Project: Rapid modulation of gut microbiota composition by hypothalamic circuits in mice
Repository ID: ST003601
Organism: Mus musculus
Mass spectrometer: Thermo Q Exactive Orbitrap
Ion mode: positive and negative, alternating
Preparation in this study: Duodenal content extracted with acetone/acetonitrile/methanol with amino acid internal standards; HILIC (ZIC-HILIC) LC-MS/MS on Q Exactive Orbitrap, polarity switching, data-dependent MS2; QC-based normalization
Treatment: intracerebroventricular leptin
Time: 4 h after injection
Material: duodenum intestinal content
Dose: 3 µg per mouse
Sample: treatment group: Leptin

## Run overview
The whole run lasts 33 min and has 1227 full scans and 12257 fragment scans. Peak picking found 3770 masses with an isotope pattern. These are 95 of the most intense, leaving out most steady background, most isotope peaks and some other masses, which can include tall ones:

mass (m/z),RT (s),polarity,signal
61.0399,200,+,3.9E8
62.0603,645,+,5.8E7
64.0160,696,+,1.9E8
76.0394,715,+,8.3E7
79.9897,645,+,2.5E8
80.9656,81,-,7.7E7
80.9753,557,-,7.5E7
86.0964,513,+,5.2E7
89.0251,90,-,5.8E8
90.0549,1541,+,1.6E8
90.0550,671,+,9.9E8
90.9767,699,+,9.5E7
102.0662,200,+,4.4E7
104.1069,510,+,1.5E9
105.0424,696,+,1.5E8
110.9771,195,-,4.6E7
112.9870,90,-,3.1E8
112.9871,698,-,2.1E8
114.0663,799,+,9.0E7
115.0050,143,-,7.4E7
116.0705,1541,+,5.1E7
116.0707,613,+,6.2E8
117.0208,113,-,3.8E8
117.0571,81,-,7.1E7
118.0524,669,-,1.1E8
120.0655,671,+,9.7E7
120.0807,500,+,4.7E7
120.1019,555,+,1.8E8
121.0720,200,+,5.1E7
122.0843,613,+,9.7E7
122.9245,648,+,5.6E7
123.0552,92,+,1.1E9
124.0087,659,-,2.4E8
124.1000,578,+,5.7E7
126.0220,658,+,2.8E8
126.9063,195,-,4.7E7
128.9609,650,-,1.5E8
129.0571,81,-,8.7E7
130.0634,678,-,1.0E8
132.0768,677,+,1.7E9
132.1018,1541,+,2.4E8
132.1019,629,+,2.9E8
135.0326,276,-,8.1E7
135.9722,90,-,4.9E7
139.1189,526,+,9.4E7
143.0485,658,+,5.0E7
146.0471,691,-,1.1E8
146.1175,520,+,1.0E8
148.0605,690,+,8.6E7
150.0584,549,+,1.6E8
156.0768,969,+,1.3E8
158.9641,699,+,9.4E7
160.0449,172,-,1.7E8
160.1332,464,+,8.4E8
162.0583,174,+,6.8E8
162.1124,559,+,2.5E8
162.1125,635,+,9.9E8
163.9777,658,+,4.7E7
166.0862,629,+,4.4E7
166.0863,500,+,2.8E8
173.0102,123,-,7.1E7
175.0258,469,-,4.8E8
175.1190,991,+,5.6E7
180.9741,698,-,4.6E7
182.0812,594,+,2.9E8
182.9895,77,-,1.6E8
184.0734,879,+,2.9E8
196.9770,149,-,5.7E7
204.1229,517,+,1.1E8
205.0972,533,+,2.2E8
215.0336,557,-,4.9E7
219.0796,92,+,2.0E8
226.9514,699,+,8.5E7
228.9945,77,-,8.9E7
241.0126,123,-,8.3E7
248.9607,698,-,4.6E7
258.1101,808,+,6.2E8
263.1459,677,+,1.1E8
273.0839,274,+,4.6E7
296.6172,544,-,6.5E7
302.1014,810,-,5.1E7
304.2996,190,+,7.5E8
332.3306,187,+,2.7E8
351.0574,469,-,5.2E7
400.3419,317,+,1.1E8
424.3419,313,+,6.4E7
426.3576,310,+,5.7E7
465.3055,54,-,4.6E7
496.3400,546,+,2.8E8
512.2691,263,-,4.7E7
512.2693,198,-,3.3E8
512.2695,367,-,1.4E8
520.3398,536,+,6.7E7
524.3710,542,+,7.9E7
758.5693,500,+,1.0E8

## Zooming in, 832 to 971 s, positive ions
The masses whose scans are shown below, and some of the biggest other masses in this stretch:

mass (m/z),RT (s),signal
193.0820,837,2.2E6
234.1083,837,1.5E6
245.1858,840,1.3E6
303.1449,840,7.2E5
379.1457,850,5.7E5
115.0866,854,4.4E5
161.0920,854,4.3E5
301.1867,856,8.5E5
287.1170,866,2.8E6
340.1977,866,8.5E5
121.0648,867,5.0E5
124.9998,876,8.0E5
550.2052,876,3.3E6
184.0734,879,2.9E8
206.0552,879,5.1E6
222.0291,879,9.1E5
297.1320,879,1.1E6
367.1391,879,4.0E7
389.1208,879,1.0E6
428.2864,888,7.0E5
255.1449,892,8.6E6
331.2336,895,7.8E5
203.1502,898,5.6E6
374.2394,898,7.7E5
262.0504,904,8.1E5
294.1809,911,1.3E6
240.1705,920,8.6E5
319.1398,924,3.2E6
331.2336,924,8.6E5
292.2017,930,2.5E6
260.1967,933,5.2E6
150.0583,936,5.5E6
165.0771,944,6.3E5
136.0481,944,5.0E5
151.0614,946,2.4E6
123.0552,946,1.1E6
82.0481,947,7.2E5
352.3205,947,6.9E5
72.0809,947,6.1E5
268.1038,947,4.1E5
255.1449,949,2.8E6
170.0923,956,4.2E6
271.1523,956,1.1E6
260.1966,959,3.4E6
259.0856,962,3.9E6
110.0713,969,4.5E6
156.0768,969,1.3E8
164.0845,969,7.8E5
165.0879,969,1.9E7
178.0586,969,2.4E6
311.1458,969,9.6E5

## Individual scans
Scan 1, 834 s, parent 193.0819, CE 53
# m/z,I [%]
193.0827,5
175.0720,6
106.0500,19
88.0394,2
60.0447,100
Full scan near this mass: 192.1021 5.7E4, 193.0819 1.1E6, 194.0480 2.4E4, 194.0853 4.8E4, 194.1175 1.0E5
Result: Ion formula C6H13N2O5+; adduct and structure open. (p = 1.00). Class: Carboxylic acids and derivatives. May be an in-source fragment.
Peak assignments: 193.0827: C6H13N2O5+ (precursor); 175.0720: C6H11N2O4+ (H2O lost); 106.0500: C3H8NO3+ (C3H5NO2 lost); 60.0447: C2H6NO+

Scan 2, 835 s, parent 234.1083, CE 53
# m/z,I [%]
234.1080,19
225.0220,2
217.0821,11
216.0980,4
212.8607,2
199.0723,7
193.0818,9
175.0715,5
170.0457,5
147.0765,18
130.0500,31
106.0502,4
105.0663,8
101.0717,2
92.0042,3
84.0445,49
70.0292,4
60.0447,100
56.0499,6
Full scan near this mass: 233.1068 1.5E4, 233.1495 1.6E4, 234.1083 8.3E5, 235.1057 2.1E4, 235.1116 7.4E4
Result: Ion C8H16N3O5+, likely [M+H]+ of C8H15N3O5; structure open. (p = 1.00). Class: Carboxylic acids and derivatives.
Peak assignments: 234.1080: C8H16N3O5+ (precursor); 217.0821: C8H13N2O5+ (NH3 lost); 216.0980: C8H14N3O4+ (H2O lost); 199.0723: C8H11N2O4+ (H2O + NH3 lost); 193.0818: C6H13N2O5+ (C2H3N lost); 175.0715: C6H11N2O4+ (C2H5NO lost); 170.0457: C7H8NO4+; 147.0765: C5H11N2O3+ (C3H5NO2 lost); 130.0500: C5H8NO3+; 106.0502: C3H8NO3+; 105.0663: C3H9N2O2+; 84.0445: C4H6NO+; 60.0447: C2H6NO+; 56.0499: C3H6N+
Candidates for C8H15N3O5 [M+H]+, with the chance of each: Ser-Gln, NC(=O)CCC(NC(=O)C(N)CO)C(=O)O 0.31; Serinyl-Gamma-glutamate, NC(CCC(=O)NC(=O)C(N)CO)C(=O)O 0.04; not listed 0.65

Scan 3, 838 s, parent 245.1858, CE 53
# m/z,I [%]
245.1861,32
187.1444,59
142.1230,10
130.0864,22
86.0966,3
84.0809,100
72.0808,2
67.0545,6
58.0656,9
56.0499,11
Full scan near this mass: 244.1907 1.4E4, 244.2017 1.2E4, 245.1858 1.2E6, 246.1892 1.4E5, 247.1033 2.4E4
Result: Ion C12H25N2O3+, likely [M+H]+ of C12H24N2O3; structure open. (p = 0.98). Class: Carboxylic acids and derivatives.
Peak assignments: 245.1861: C12H25N2O3+ (precursor); 187.1444: C9H19N2O2+ (C3H6O lost); 142.1230: C8H16NO+; 130.0864: C6H12NO2+; 84.0809: C5H10N+; 67.0545: C5H7+; 58.0656: C3H8N+; 56.0499: C3H6N+
Candidates for C12H24N2O3 [M+H]+, with the chance of each: CC(=O)CC(C)(C)NCCCCC(N)C(=O)O (in silico) 0.13; not listed 0.87

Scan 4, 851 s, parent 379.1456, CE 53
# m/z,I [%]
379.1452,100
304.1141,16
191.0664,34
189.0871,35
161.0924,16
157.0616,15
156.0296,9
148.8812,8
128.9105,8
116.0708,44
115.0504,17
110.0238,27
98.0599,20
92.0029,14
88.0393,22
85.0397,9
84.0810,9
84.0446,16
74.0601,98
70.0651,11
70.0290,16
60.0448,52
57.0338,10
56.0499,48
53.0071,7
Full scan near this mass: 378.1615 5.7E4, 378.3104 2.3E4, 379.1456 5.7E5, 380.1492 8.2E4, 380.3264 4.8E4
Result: Tentative composition C13H23N4O9+. (p = 0.65).
Peak assignments: 379.1452: C13H23N4O9+ (precursor); 304.1141: C11H18N3O7+ (C2H5NO2 lost); 191.0664: C6H11N2O5+; 189.0871: C7H13N2O4+; 161.0924: C6H13N2O3+; 157.0616: C6H9N2O3+; 156.0296: C6H6NO4+; 116.0708: C5H10NO2+; 115.0504: C4H7N2O2+; 110.0238: C5H4NO2+; 98.0599: C5H8NO+; 88.0393: C3H6NO2+; 85.0397: C3H5N2O+; 84.0810: C5H10N+; 84.0446: C4H6NO+; 74.0601: C3H8NO+; 70.0651: C4H8N+; 70.0290: C3H4NO+; 60.0448: C2H6NO+; 57.0338: C3H5O+; 56.0499: C3H6N+

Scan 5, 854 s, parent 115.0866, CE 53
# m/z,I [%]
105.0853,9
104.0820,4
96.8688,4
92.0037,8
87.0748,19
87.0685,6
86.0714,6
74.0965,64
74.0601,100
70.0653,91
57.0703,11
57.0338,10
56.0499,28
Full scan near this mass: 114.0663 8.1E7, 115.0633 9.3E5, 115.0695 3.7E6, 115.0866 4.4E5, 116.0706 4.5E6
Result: Ion formula C5H11N2O+; adduct and structure open. (p = 1.00).
Peak assignments: 74.0601: C3H8NO+ (C2H3N lost); 70.0653: C4H8N+ (CH3NO lost); 57.0703: C4H9+ (CH2N2O lost); 57.0338: C3H5O+ (C2H6N2 lost); 56.0499: C3H6N+ (C2H5NO lost)

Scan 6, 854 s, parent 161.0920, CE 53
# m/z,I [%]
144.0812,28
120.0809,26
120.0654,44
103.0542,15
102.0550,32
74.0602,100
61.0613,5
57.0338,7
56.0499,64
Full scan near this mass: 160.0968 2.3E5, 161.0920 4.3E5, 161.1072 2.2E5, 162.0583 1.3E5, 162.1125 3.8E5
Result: Ion formula C6H13N2O3+; adduct and structure open. (p = 1.00). Class: Carboxylic acids and derivatives.
Peak assignments: 120.0654: C4H10NO3+ (C2H3N lost); 102.0550: C4H8NO2+ (C2H5NO lost); 74.0602: C3H8NO+ (C3H5NO2 lost); 57.0338: C3H5O+; 56.0499: C3H6N+

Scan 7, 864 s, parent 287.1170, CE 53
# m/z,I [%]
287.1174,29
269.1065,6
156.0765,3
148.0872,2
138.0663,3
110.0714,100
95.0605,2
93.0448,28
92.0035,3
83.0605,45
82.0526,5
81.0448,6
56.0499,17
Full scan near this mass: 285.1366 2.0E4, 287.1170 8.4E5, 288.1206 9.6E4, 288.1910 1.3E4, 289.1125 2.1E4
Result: Ion C11H19N4O3S+, likely [M+H]+ of C11H18N4O3S; structure open. (p = 0.97). Class: Carboxylic acids and derivatives.
Peak assignments: 287.1174: C11H19N4O3S+ (precursor); 269.1065: C11H17N4O2S+ (H2O lost); 110.0714: C5H8N3+; 93.0448: C5H5N2+; 83.0605: C4H7N2+; 81.0448: C4H5N2+; 56.0499: C3H6N+

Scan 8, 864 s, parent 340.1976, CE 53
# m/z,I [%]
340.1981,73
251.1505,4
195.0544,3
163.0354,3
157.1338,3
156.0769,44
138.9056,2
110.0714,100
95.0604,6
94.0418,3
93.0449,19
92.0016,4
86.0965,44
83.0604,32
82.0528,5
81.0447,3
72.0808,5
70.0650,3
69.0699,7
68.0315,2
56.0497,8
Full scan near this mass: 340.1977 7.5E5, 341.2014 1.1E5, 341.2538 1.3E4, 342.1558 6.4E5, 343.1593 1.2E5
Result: Ion C15H26N5O4+, likely [M+H]+ of C15H25N5O4; structure open. (p = 0.97). Class: Polypeptides.
Peak assignments: 340.1981: C15H26N5O4+ (precursor); 251.1505: C12H19N4O2+ (C3H7NO2 lost); 156.0769: C6H10N3O2+; 110.0714: C5H8N3+; 95.0604: C5H7N2+; 93.0449: C5H5N2+; 86.0965: C5H12N+; 83.0604: C4H7N2+; 72.0808: C4H10N+; 69.0699: C5H9+; 56.0497: C3H6N+
Candidates for C15H25N5O4 [M+H]+, with the chance of each: CCC(C)C(NC(=O)C(C)N)C(=O)NC(Cc1cnc[nH]1)C(=O)O 0.46; CC(C)CC(NC(=O)C(C)N)C(=O)NC(Cc1cnc[nH]1)C(=O)O 0.05; not listed 0.49

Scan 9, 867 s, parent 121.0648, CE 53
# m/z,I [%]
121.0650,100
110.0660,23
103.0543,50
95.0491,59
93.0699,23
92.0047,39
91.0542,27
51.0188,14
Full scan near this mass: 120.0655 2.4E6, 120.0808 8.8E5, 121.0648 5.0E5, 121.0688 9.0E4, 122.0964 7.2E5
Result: Ion formula C8H9O+; adduct and structure open. (p = 1.00). Class: Benzene and substituted derivatives.
Peak assignments: 121.0650: C8H9O+ (precursor); 103.0543: C8H7+ (H2O lost); 95.0491: C6H7O+ (C2H2 lost); 93.0699: C7H9+ (CO lost); 91.0542: C7H7+ (CH2O lost)

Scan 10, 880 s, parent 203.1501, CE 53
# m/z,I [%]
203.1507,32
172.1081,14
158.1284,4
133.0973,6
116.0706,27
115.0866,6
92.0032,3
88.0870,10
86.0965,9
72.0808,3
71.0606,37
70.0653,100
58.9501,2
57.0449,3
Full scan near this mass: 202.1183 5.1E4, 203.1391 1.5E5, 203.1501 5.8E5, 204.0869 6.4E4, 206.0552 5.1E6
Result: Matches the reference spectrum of Symmetric dimethylarginine. Formula C8H18N4O2, ion [M+H]+, structure C(=NC)(NC)NCCCC(N)C(=O)O. (Organic acids and derivatives > Carboxylic acids and derivatives).
Peak assignments: 203.1507: C8H19N4O2+ (precursor); 172.1081: C7H14N3O2+ (CH5N lost); 158.1284: C7H16N3O+ (CH3NO lost); 133.0973: C5H13N2O2+ (piece *NCCCC(N)C(=O)O); 116.0706: C5H10NO2+ (piece *CCCC(N)C(=O)O); 115.0866: C5H11N2O+ (C3H8N2O lost); 88.0870: C3H10N3+; 72.0808: C4H10N+; 71.0606: C3H7N2+; 70.0653: C4H8N+; 57.0449: C2H5N2+

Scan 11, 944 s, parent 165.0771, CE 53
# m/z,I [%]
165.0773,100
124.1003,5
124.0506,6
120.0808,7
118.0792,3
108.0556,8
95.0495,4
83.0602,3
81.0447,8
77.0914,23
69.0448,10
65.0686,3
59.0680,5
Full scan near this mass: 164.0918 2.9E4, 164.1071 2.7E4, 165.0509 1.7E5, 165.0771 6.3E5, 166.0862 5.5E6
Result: Ion C7H9N4O+, likely [M+H]+ of C7H8N4O; structure open.

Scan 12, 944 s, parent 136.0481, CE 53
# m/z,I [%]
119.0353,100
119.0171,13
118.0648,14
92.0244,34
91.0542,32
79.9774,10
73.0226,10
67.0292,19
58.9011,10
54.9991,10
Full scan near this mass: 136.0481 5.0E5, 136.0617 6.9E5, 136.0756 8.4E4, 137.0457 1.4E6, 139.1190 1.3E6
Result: Ion formula C4H7N3NaO+; adduct and structure open. This ion alone may not settle the call. The spectrum may be mixed.

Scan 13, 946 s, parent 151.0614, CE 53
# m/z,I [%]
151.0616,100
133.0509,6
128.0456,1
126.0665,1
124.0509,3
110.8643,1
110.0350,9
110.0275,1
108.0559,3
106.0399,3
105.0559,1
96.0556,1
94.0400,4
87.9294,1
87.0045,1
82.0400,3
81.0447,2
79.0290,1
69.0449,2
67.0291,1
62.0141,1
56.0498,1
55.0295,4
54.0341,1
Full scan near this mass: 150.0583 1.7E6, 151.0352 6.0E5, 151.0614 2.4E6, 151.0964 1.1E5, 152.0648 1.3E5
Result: Ion formula C5H12NO2S+; adduct and structure open. The selected precursor is its M+1 isotope peak.

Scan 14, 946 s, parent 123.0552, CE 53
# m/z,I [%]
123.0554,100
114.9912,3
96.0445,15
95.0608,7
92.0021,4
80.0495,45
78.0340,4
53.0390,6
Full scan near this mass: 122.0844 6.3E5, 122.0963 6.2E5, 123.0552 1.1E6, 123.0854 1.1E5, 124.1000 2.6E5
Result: Tentatively Nicotinamide, NC(=O)c1cccnc1 (C6H6N2O, [M+H]+). (p = 0.63). Class: Pyridines and derivatives.
Peak assignments: 123.0554: C6H7N2O+ (precursor); 96.0445: C5H6NO+ (HCN lost); 95.0608: C5H7N2+ (CO lost); 80.0495: C5H6N+ (HNCO lost); 78.0340: C5H4N+ (CH3NO lost); 53.0390: C4H5+ (C2H2N2O lost)
Candidates for C6H6N2O [M+H]+, with the chance of each: Nicotinamide, NC(=O)c1cccnc1 0.63; not listed 0.37

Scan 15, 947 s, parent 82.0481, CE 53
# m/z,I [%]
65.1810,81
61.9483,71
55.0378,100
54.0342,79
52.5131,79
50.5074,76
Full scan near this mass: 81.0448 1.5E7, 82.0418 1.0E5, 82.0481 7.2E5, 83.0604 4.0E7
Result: Ion formula C4H5N2+; adduct and structure open. The selected precursor is its M+1 isotope peak.

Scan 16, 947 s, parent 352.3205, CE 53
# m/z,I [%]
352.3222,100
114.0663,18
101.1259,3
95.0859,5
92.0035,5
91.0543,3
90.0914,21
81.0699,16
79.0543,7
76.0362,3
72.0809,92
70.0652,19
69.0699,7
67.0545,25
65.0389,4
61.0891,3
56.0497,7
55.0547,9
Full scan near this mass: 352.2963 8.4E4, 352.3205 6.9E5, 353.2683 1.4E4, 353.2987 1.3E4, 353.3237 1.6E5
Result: [M+H]+ of C22H41NO2; a weak lead is 2-(dimethylamino)ethyl (9Z,12Z)-octadeca-9,12-dienoate, CCCCCC=CCC=CCCCCCCCC(=O)OCCN(C)C or something close to it. (p = 0.56). Class: Fatty Acyls.
Peak assignments: 352.3222: C22H42NO2+ (precursor); 95.0859: C7H11+; 90.0914: C4H12NO+; 81.0699: C6H9+; 79.0543: C6H7+; 72.0809: C4H10N+; 70.0652: C4H8N+; 69.0699: C5H9+; 67.0545: C5H7+; 65.0389: C5H5+; 56.0497: C3H6N+; 55.0547: C4H7+

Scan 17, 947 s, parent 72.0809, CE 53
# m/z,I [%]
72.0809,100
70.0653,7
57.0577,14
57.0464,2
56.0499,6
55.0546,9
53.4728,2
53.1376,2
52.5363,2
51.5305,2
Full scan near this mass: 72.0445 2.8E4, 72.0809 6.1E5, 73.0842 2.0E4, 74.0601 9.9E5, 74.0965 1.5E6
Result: Ion formula C4H10N+; adduct and structure open. (p = 1.00).
Peak assignments: 72.0809: C4H10N+ (precursor); 56.0499: C3H6N+ (CH4 lost); 55.0546: C4H7+ (NH3 lost)

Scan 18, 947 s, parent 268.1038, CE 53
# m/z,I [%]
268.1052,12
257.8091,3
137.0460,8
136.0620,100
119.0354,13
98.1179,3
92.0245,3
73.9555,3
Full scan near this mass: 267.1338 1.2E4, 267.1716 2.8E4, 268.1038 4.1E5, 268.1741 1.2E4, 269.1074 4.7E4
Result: Likely Adenosine, Nc1ncnc2c1ncn2C1OC(CO)C(O)C1O (C10H13N5O4, [M+H]+). (p = 0.84).
Peak assignments: 268.1052: C10H14N5O4+ (precursor); 137.0460: C5H5N4O+; 136.0620: C5H6N5+ protonated adenine; 119.0354: C5H3N4+
Candidates for C10H13N5O4 [M+H]+, with the chance of each: Adenosine, Nc1ncnc2c1ncn2C1OC(CO)C(O)C1O 0.84; not listed 0.16

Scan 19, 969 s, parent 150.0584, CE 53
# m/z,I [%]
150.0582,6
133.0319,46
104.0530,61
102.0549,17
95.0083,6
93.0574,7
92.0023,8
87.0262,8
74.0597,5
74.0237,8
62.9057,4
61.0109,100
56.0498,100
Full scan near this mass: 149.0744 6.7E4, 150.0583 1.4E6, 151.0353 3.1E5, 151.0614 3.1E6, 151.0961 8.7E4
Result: Neutral formula C5H11NO2S ([M+H]+); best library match Methionine, SMILES CSCCC(N)C(=O)O. Compound class: Organic acids and derivatives / Carboxylic acids and derivatives.
Peak assignments: 150.0582: C5H12NO2S+ (precursor); 133.0319: C5H9O2S+ (NH3 lost); 104.0530: C4H10NS+ (CH2O2 lost); 102.0549: C4H8NO2+ (CH4S lost); 87.0262: C4H7S+ (CH5NO2 lost); 74.0597: C3H8NO+ (C2H4OS lost); 74.0237: C2H4NO2+ (C3H8S lost); 61.0109: C2H5S+ (C3H7NO2 lost); 56.0498: C3H6N+ (C2H6O2S lost)

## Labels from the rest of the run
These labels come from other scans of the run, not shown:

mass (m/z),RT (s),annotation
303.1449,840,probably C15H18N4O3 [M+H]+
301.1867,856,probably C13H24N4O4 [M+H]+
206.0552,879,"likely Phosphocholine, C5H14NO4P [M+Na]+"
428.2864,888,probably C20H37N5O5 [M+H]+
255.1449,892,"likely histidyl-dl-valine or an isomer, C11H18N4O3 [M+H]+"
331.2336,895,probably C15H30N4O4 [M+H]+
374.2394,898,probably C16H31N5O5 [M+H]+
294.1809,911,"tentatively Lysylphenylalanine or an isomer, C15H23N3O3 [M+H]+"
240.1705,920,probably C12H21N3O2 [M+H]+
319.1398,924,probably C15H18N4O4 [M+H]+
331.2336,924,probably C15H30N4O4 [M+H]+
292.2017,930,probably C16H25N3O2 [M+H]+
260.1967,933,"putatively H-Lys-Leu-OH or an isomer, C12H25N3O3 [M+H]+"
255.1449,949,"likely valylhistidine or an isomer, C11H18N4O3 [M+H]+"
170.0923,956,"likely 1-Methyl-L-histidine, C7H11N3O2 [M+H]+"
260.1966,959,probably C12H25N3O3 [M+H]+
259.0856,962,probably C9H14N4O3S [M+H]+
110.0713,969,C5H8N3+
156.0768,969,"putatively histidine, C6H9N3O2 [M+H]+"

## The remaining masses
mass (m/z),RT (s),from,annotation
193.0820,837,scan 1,C6H13N2O5+
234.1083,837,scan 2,probably C8H15N3O5 [M+H]+
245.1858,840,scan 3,probably C12H24N2O3 [M+H]+
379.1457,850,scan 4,tentatively C13H23N4O9+
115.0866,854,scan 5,C5H11N2O+
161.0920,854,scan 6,C6H13N2O3+
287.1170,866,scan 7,probably C11H18N4O3S [M+H]+
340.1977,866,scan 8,probably C15H25N5O4 [M+H]+
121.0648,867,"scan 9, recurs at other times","C8H9O+ (perhaps background, or a peak's tail)"
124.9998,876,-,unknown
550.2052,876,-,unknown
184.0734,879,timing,probably [M+H]+ of the molecule that gives 206.0552 (likely Phosphocholine)
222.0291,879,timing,probably [M+K]+ of the molecule that gives 206.0552 (likely Phosphocholine)
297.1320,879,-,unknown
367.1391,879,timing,probably [2M+H]+ of the molecule that gives 206.0552 (likely Phosphocholine)
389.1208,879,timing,probably [2M+Na]+ of the molecule that gives 206.0552 (likely Phosphocholine)
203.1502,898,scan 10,"putatively Symmetric dimethylarginine, C8H18N4O2 [M+H]+"
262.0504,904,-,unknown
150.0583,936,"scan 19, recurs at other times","putatively Methionine, C5H11NO2S [M+H]+ (perhaps background, or a peak's tail)"
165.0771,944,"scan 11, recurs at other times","probably C7H8N4O [M+H]+ (perhaps background, or a peak's tail)"
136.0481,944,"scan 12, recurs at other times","probably C4H7N3NaO+ (the spectrum may be mixed) (perhaps background, or a peak's tail)"
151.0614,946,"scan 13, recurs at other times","perhaps an isotope peak of C5H12NO2S+ (perhaps background, or a peak's tail)"
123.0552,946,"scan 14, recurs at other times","tentatively Nicotinamide, C6H6N2O [M+H]+ (perhaps background, or a peak's tail)"
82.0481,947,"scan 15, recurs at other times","perhaps an isotope peak of C4H5N2+ (perhaps background, or a peak's tail)"
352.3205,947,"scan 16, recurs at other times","tentatively 2-(dimethylamino)ethyl (9Z,12Z)-octadeca-9,12-dienoate or an isomer, C22H41NO2 [M+H]+ (perhaps background, or a peak's tail)"
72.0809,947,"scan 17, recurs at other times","C4H10N+ (perhaps background, or a peak's tail)"
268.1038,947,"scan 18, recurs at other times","likely Adenosine, C10H13N5O4 [M+H]+ (perhaps background, or a peak's tail)"
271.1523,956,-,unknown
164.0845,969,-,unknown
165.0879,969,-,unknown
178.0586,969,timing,probably [M+Na]+ of the molecule that gives 156.0768 (putatively histidine)
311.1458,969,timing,probably [2M+H]+ of the molecule that gives 156.0768 (putatively histidine)

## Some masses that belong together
- At 879 s, 5 masses probably come from one molecule, likely Phosphocholine (C5H14NO4P): 206.0552 [M+Na]+, 184.0734 [M+H]+, 222.0291 [M+K]+, 367.1391 [2M+H]+ and 389.1208 [2M+Na]+.
- At 969 s, 3 masses probably come from one molecule, putatively histidine (C6H9N3O2): 156.0768 [M+H]+, 178.0586 [M+Na]+ and 311.1458 [2M+H]+.